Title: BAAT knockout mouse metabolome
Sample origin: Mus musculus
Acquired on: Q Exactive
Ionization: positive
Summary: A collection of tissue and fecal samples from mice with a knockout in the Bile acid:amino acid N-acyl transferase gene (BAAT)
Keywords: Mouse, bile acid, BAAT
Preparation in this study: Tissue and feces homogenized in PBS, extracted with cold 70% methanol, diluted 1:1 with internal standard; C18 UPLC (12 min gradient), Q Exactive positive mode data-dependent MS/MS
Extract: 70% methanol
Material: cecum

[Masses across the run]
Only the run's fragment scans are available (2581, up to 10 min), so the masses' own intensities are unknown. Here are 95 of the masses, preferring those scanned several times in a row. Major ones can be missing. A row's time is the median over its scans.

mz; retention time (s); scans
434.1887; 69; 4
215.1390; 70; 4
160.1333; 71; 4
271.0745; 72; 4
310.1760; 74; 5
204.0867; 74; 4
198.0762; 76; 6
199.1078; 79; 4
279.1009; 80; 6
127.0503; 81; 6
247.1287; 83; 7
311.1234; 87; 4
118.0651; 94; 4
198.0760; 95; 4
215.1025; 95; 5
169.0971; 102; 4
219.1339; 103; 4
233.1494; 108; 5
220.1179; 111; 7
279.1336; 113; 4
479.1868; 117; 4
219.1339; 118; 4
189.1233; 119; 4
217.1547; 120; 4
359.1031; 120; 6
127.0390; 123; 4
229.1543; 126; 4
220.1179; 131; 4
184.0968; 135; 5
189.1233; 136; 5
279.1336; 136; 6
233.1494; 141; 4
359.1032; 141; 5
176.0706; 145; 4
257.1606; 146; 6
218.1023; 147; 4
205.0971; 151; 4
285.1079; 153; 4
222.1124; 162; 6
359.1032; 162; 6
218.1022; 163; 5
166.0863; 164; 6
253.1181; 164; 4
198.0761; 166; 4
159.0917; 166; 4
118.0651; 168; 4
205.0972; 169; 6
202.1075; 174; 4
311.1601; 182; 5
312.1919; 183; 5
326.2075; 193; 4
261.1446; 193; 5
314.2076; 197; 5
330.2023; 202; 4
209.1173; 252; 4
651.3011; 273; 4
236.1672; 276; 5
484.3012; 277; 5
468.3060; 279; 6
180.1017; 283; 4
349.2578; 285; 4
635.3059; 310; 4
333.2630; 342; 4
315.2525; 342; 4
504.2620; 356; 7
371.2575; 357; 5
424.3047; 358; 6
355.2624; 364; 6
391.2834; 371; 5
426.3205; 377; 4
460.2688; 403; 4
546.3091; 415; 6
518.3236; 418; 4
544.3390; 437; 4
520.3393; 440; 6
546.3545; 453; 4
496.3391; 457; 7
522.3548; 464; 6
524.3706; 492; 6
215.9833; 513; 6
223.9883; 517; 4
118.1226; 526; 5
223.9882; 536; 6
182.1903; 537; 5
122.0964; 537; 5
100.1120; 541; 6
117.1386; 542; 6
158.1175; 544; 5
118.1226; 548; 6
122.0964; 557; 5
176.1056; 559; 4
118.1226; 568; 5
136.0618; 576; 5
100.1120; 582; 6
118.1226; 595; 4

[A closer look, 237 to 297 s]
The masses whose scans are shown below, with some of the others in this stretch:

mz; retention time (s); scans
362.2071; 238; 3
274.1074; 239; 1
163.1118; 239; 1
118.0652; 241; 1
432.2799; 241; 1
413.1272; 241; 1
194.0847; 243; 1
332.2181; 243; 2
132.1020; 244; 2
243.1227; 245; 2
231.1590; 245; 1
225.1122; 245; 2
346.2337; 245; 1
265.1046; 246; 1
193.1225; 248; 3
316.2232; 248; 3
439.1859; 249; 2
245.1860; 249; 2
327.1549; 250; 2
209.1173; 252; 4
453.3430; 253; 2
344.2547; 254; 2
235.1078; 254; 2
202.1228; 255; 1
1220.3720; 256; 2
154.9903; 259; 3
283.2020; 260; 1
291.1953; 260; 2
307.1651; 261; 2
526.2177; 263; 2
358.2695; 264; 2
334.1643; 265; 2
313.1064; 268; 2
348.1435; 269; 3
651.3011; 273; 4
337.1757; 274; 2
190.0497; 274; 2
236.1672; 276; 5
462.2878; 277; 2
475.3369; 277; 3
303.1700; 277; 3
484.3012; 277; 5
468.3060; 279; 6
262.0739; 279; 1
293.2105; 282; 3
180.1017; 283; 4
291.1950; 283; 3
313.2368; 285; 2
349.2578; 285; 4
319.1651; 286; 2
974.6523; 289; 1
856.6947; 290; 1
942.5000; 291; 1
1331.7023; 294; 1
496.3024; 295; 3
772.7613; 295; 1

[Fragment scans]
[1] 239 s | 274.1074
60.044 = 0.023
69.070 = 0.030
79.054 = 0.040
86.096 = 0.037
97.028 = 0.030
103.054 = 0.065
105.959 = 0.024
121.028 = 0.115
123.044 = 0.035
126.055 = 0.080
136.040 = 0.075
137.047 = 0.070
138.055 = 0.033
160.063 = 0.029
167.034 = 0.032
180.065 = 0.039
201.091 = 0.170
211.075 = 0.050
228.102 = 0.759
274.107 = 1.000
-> C15H16NO4+; most likely C15H15NO4 as [M+H]+. No structure assigned. Likely class: Carboxylic acids and derivatives.
Fragment ions: 274.107 = C15H16NO4+ (precursor); 228.102 = C14H14NO2+; 211.075 = C14H11O2+; 201.091 = C13H13O2+; 180.065 = C9H10NO3+; 167.034 = C8H7O4+; 138.055 = C7H8NO2+; 136.040 = C7H6NO2+; 126.055 = C6H8NO2+; 123.044 = C7H7O2+; 121.028 = C7H5O2+; 103.054 = C8H7+; 97.028 = C5H5O2+; 79.054 = C6H7+

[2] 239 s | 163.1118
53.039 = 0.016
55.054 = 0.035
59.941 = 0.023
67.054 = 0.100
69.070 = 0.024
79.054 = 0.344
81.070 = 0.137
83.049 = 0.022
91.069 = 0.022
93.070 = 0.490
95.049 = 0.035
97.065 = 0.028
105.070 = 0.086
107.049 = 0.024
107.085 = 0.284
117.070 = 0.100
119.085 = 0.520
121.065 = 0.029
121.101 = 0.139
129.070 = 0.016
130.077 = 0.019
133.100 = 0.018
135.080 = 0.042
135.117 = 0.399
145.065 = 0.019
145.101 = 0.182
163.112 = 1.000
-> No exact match. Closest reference: 3-(2-methylpropyl)-3a,4,5,6-tetrahydro-2-benzofuran-1(3h)-one, CC(C)CC1OC(=O)C2=CCCCC21 ([M+H-H2O]+ 177.1274), shifted by -14.0157 (-CH2). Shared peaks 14, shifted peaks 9. That gives C11H15O+. The scaffold is a hypothesis.
Fragment ions: 163.112 = C11H15O+ (precursor); 145.101 = C11H13+; 135.117 = C10H15+; 135.080 = C9H11O+; 133.100 = C10H13+; 121.101 = C9H13+; 121.065 = C8H9O+; 119.085 = C9H11+; 117.070 = C9H9+; 107.085 = C8H11+; 107.049 = C7H7O+; 105.070 = C8H9+; 97.065 = C6H9O+; 95.049 = C6H7O+; 93.070 = C7H9+; 83.049 = C5H7O+; 81.070 = C6H9+; 79.054 = C6H7+; 69.070 = C5H9+; 67.054 = C5H7+; 55.054 = C4H7+; 53.039 = C4H5+

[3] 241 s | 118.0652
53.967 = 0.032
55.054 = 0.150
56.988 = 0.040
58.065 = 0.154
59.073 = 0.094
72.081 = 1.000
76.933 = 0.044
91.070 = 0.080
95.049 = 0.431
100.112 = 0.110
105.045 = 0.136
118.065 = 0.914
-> Ion formula C8H8N+; adduct and structure open.

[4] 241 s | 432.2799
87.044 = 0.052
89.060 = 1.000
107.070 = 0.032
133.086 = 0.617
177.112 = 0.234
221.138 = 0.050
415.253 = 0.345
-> [M+NH4]+ of C18H38O10, probably Nonaethylene glycol, OCCOCCOCCOCCOCCOCCOCCOCCOCCO. Likely class: Organooxygen compounds.
Ranked candidates for C18H38O10 [M+NH4]+: Nonaethylene glycol, OCCOCCOCCOCCOCCOCCOCCOCCOCCO (0.88); other (0.12)
Fragment ions: 415.253 = C18H39O10+; 221.138 = C10H21O5+; 177.112 = C8H17O4+; 133.086 = C6H13O3+; 89.060 = C4H9O2+; 87.044 = C4H7O2+

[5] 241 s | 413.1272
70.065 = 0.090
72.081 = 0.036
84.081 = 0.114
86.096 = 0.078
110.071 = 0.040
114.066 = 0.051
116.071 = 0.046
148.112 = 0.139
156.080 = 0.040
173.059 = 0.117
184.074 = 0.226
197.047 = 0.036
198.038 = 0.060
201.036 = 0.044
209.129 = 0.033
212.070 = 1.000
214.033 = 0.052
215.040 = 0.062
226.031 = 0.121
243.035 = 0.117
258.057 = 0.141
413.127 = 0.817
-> Candidate ion formulas, none certain: C20H21N4O4S+, score 0.67. If right, neutral C20H20N4O4S, [M+H]+. Under C20H21N4O4S+: peaks explained: 258.057 C14H12NO2S+, 226.031 C13H8NOS+, 214.033 C12H8NOS+, 201.036 C12H9OS+, 198.038 C12H8NS+, 173.059 C11H9O2+, 148.112 C10H14N+, 116.071 C5H10NO2+, 114.066 C4H8N3O+, 110.071 C5H8N3+, 86.096 C5H12N+, 84.081 C5H10N+, 70.065 C4H8N+. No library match.

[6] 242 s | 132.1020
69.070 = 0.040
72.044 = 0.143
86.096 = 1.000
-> Tentatively Isoleucine, CCC(C)C(N)C(=O)O or a related isomer (C6H13NO2, [M+H]+). Likely class: Carboxylic acids and derivatives.
Fragment ions: 86.096 = C5H12N+; 72.044 = C3H6NO+; 69.070 = C5H9+

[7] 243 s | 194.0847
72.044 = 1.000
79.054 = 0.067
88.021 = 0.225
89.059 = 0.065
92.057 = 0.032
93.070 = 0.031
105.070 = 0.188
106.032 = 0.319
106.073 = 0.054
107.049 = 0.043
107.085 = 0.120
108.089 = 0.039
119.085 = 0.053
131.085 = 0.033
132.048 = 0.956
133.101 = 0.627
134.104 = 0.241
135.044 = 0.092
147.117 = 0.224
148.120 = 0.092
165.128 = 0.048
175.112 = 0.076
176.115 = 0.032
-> Best ion formula, uncertain: C7H16NO3S+. This spectrum alone may not be enough to confirm it.
Fragment ions: 132.048 = C5H10NOS+; 107.049 = C7H7O+; 106.032 = C3H8NOS+; 89.059 = C4H9O2+; 88.021 = C3H6NS+; 79.054 = C6H7+; 72.044 = C3H6NO+

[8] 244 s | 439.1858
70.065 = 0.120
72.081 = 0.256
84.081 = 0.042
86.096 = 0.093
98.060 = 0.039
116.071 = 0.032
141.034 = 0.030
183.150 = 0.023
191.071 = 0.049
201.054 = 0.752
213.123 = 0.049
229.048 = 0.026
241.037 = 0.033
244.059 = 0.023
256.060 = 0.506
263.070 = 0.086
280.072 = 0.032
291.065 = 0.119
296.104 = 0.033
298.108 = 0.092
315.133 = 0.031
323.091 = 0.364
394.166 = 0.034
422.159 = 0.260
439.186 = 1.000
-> C24H27N2O6+; most likely C24H26N2O6 as [M+H]+. No structure assigned.
Fragment ions: 439.186 = C24H27N2O6+ (precursor); 422.159 = C24H24NO6+; 394.166 = C23H24NO5+; 323.091 = C19H15O5+; 315.133 = C17H19N2O4+; 298.108 = C17H16NO4+; 291.065 = C18H11O4+; 263.070 = C17H11O3+; 256.060 = C14H10NO4+; 213.123 = C10H17N2O3+; 201.054 = C12H9O3+; 191.071 = C11H11O3+; 116.071 = C5H10NO2+; 98.060 = C5H8NO+; 86.096 = C5H12N+; 84.081 = C5H10N+; 72.081 = C4H10N+; 70.065 = C4H8N+

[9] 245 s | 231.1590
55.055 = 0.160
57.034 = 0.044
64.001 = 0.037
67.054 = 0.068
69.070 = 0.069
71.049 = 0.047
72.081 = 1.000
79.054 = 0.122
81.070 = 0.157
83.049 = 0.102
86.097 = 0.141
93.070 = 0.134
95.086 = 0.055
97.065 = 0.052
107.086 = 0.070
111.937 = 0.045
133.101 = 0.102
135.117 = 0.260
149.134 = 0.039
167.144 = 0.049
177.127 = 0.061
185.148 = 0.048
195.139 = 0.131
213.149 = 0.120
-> Mass differences fit H2O to 213.149, 2 H2O to 195.139. By mass alone: 97.065 C6H9O+, 95.086 C7H11+, 86.097 C5H12N+, 83.049 C5H7O+, 81.070 C6H9+, 72.081 C4H10N+, 69.070 C5H9+, 67.054 C5H7+, 55.055 C4H7+. No confident formula. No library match.

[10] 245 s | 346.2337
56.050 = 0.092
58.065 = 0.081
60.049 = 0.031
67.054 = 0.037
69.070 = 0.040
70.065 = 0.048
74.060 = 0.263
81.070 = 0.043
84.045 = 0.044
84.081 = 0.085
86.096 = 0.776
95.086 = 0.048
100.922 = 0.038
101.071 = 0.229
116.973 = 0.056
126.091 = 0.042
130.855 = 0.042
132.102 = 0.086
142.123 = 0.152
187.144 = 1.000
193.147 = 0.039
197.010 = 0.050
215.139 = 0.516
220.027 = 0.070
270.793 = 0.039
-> C16H32N3O5+; most likely C16H31N3O5 as [M+H]+. No structure assigned. Likely class: Polypeptides.
Ranked candidates for C16H31N3O5 [M+H]+: Thr-Ile-Ile, CCC(C)C(NC(=O)C(NC(=O)C(N)C(C)O)C(C)CC)C(=O)O (0.13); Thr-Ile-Leu, CCC(C)C(NC(=O)C(N)C(C)O)C(=O)NC(CC(C)C)C(=O)O (0.07); Thr-Leu-Ile, CCC(C)C(NC(=O)C(CC(C)C)NC(=O)C(N)C(C)O)C(=O)O (0.05); other (0.75)
Fragment ions: 215.139 = C10H19N2O3+; 187.144 = C9H19N2O2+; 142.123 = C8H16NO+; 132.102 = C6H14NO2+; 126.091 = C7H12NO+; 101.071 = C4H9N2O+; 95.086 = C7H11+; 86.096 = C5H12N+; 84.081 = C5H10N+; 84.045 = C4H6NO+; 81.070 = C6H9+; 74.060 = C3H8NO+; 70.065 = C4H8N+; 58.065 = C3H8N+; 56.050 = C3H6N+

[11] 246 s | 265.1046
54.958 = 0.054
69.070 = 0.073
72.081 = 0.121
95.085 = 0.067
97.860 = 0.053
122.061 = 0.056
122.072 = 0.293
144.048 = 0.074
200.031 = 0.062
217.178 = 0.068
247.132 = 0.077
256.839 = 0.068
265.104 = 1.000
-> Ion formula C12H18NaO5+; adduct and structure open. Another ion of the same compound would help confirm this.

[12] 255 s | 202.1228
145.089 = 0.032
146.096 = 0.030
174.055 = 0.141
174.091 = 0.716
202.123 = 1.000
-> Ion formula C13H16NO+; adduct and structure open.
Ranked candidates for C13H15NO [M+H]+: 6-ethoxy-2,4-dimethylquinoline, CCOc1ccc2nc(C)cc(C)c2c1 (0.22); other (0.78)
Fragment ions: 202.123 = C13H16NO+ (precursor); 174.091 = C11H12NO+; 146.096 = C10H12N+

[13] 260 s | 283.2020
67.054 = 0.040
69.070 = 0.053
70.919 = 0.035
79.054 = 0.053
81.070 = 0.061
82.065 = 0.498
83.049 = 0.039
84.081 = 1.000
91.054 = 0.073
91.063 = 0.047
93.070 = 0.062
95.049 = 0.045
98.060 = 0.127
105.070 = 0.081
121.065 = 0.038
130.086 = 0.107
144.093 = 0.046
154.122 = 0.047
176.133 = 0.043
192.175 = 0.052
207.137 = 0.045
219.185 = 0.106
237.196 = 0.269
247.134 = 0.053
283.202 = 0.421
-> Ion formula C15H27N2O3+; adduct and structure open. Likely class: Carboxylic acids and derivatives.
Fragment ions: 283.202 = C15H27N2O3+ (precursor); 237.196 = C14H25N2O+; 219.185 = C14H23N2+; 192.175 = C13H22N+; 154.122 = C9H16NO+; 130.086 = C6H12NO2+; 105.070 = C8H9+; 98.060 = C5H8NO+; 95.049 = C6H7O+; 93.070 = C7H9+; 91.054 = C7H7+; 84.081 = C5H10N+; 82.065 = C5H8N+; 81.070 = C6H9+; 79.054 = C6H7+; 69.070 = C5H9+; 67.054 = C5H7+

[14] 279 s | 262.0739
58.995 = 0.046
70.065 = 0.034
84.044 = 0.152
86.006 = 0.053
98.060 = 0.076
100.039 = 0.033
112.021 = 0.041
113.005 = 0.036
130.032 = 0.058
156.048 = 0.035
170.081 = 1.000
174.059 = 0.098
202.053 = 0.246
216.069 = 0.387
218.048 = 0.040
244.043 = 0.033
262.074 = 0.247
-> Ion formula C10H16NO5S+; adduct and structure open. Likely class: Carboxylic acids and derivatives.
Ranked candidates for C10H17NO6S [M+H-H2O]+: O=C(O)CCCC(NC(CCS)C(=O)O)C(=O)O (0.06); CSCCC(NC(CCC(=O)O)C(=O)O)C(=O)O (0.04); other (0.90)
Fragment ions: 262.074 = C10H16NO5S+ (precursor); 216.069 = C9H14NO3S+; 202.053 = C8H12NO3S+; 174.059 = C7H12NO2S+; 170.081 = C8H12NO3+; 130.032 = C5H8NOS+; 112.021 = C5H6NS+; 98.060 = C5H8NO+; 86.006 = C3H4NS+; 84.044 = C4H6NO+; 58.995 = C2H3S+

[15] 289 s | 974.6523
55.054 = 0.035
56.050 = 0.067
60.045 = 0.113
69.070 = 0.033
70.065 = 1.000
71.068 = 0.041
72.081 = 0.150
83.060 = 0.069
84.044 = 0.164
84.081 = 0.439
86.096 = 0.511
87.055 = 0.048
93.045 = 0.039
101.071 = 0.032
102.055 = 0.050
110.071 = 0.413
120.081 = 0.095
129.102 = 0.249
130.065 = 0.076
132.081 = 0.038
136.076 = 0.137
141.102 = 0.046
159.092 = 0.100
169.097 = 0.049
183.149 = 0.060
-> By mass alone: 159.092 C10H11N2+, 136.076 C8H10NO+, 130.065 C9H8N+, 129.102 C6H13N2O+, 120.081 C8H10N+, 110.071 C5H8N3+, 86.096 C5H12N+, 84.081 C5H10N+, 84.044 C4H6NO+, 83.060 C4H7N2+, 72.081 C4H10N+, 70.065 C4H8N+, 60.045 C2H6NO+, 56.050 C3H6N+. Possible markers: 110.071 (histidine immonium), 86.096 (leucine or isoleucine immonium), 84.081 (lysine or pipecolate immonium). No confident formula. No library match.

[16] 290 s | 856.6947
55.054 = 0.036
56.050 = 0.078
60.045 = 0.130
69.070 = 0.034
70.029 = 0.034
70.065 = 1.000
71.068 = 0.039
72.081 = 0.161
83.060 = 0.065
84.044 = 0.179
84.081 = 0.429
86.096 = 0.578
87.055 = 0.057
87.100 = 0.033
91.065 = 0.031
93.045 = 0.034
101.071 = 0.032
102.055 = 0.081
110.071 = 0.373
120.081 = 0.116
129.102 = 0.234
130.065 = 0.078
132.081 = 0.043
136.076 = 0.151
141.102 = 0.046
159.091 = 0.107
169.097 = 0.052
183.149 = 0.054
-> By mass alone: 169.097 C8H13N2O2+, 159.091 C10H11N2+, 136.076 C8H10NO+, 130.065 C9H8N+, 129.102 C6H13N2O+, 120.081 C8H10N+, 110.071 C5H8N3+, 102.055 C4H8NO2+, 87.055 C3H7N2O+, 86.096 C5H12N+, 84.081 C5H10N+, 84.044 C4H6NO+, 83.060 C4H7N2+, 72.081 C4H10N+, 70.065 C4H8N+, 60.045 C2H6NO+, 56.050 C3H6N+. Possible markers: 136.076 (tyrosine immonium), 110.071 (histidine immonium), 86.096 (leucine or isoleucine immonium). No confident formula. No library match.

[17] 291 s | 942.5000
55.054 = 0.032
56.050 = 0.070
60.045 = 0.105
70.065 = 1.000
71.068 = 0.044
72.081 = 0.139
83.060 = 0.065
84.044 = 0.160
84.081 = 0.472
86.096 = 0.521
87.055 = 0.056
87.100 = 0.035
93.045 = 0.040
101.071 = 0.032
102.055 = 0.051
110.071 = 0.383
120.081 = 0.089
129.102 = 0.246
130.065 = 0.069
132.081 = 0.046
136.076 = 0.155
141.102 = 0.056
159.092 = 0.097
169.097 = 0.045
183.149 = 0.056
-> By mass alone: 159.092 C10H11N2+, 141.102 C7H13N2O+, 136.076 C8H10NO+, 130.065 C9H8N+, 129.102 C6H13N2O+, 120.081 C8H10N+, 110.071 C5H8N3+, 102.055 C4H8NO2+, 87.055 C3H7N2O+, 86.096 C5H12N+, 84.081 C5H10N+, 84.044 C4H6NO+, 83.060 C4H7N2+, 72.081 C4H10N+, 70.065 C4H8N+, 60.045 C2H6NO+, 56.050 C3H6N+. Possible markers: 136.076 (tyrosine immonium), 110.071 (histidine immonium), 86.096 (leucine or isoleucine immonium). No confident formula. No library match.

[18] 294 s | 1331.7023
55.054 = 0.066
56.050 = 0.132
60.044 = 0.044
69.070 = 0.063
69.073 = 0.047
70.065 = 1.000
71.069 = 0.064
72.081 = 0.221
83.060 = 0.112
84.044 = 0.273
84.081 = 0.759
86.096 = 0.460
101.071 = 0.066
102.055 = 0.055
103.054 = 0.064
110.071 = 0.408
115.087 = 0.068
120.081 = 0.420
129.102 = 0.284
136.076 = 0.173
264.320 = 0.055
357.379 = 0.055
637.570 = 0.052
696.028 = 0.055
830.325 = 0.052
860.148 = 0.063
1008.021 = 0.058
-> By mass alone: 136.076 C8H10NO+, 129.102 C6H13N2O+, 120.081 C8H10N+, 115.087 C5H11N2O+, 110.071 C5H8N3+, 103.054 C8H7+, 102.055 C4H8NO2+, 101.071 C4H9N2O+, 86.096 C5H12N+, 84.081 C5H10N+, 84.044 C4H6NO+, 83.060 C4H7N2+, 72.081 C4H10N+, 70.065 C4H8N+, 69.070 C5H9+, 56.050 C3H6N+, 55.054 C4H7+. Possible markers: 136.076 (tyrosine immonium), 120.081 (phenylalanine immonium), 110.071 (histidine immonium). No confident formula. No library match.

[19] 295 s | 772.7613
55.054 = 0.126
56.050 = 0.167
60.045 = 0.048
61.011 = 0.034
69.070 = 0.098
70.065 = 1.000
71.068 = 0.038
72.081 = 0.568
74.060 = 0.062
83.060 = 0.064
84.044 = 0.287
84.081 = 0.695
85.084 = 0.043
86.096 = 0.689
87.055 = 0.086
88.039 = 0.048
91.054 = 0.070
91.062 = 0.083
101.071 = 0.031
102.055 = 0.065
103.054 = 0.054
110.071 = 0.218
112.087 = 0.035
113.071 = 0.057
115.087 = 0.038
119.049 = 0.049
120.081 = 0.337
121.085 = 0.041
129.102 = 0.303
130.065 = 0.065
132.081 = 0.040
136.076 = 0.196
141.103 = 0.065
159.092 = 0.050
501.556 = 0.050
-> By mass alone: 141.103 C7H13N2O+, 136.076 C8H10NO+, 130.065 C9H8N+, 129.102 C6H13N2O+, 120.081 C8H10N+, 113.071 C5H9N2O+, 110.071 C5H8N3+, 103.054 C8H7+, 102.055 C4H8NO2+, 91.054 C7H7+, 87.055 C3H7N2O+, 86.096 C5H12N+, 84.081 C5H10N+, 84.044 C4H6NO+, 83.060 C4H7N2+, 74.060 C3H8NO+, 72.081 C4H10N+, 70.065 C4H8N+, 69.070 C5H9+, 56.050 C3H6N+, 55.054 C4H7+. Possible markers: 136.076 (tyrosine immonium), 120.081 (phenylalanine immonium), 110.071 (histidine immonium). No confident formula. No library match.

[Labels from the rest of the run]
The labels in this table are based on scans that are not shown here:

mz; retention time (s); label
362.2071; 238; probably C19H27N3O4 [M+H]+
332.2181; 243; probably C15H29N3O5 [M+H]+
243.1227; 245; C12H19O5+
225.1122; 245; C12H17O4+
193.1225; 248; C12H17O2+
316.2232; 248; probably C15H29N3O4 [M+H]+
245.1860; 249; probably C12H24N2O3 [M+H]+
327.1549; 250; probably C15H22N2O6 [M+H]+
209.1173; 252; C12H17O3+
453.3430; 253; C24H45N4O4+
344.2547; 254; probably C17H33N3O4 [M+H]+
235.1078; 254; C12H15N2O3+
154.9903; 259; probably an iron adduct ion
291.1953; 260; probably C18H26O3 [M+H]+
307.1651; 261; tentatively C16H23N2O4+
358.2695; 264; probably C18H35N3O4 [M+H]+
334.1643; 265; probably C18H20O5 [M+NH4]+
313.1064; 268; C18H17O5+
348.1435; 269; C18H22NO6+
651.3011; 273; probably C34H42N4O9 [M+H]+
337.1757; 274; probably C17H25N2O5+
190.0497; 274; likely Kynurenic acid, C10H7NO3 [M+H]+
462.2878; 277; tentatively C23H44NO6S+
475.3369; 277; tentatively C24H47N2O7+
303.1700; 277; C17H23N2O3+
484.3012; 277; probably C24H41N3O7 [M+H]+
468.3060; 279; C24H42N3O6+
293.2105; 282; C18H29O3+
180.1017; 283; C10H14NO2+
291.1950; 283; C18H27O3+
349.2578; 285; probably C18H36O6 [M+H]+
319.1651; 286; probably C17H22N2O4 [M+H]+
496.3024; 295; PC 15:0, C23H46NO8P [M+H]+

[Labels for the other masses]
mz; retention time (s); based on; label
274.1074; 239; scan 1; probably C15H15NO4 [M+H]+
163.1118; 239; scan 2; C11H15O+
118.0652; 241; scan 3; probably C8H8N+
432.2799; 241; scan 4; likely Nonaethylene glycol, C18H38O10 [M+NH4]+, usually a lab contaminant
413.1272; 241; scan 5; unlabelled
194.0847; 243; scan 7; tentatively C7H16NO3S+
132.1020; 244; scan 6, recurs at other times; tentatively Isoleucine or an isomer, C6H13NO2 [M+H]+ (perhaps background, or a peak's tail)
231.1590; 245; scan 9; unlabelled
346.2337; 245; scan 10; probably C16H31N3O5 [M+H]+
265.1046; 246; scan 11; probably C12H18NaO5+
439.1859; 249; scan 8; probably C24H26N2O6 [M+H]+
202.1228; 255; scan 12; C13H16NO+
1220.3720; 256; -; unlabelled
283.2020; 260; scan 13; C15H27N2O3+
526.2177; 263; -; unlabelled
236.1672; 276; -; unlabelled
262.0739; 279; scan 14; C10H16NO5S+
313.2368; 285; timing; probably [M+H-2H2O]+ of the molecule that gives 349.2578 (C18H36O6)
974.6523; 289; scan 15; unlabelled
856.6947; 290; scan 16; unlabelled
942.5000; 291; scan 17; unlabelled
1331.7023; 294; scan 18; unlabelled
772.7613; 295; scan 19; unlabelled

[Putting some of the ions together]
- At 285 s, 2 masses probably come from one molecule, C18H36O6: 349.2578 [M+H]+ and 313.2368 [M+H-2H2O]+.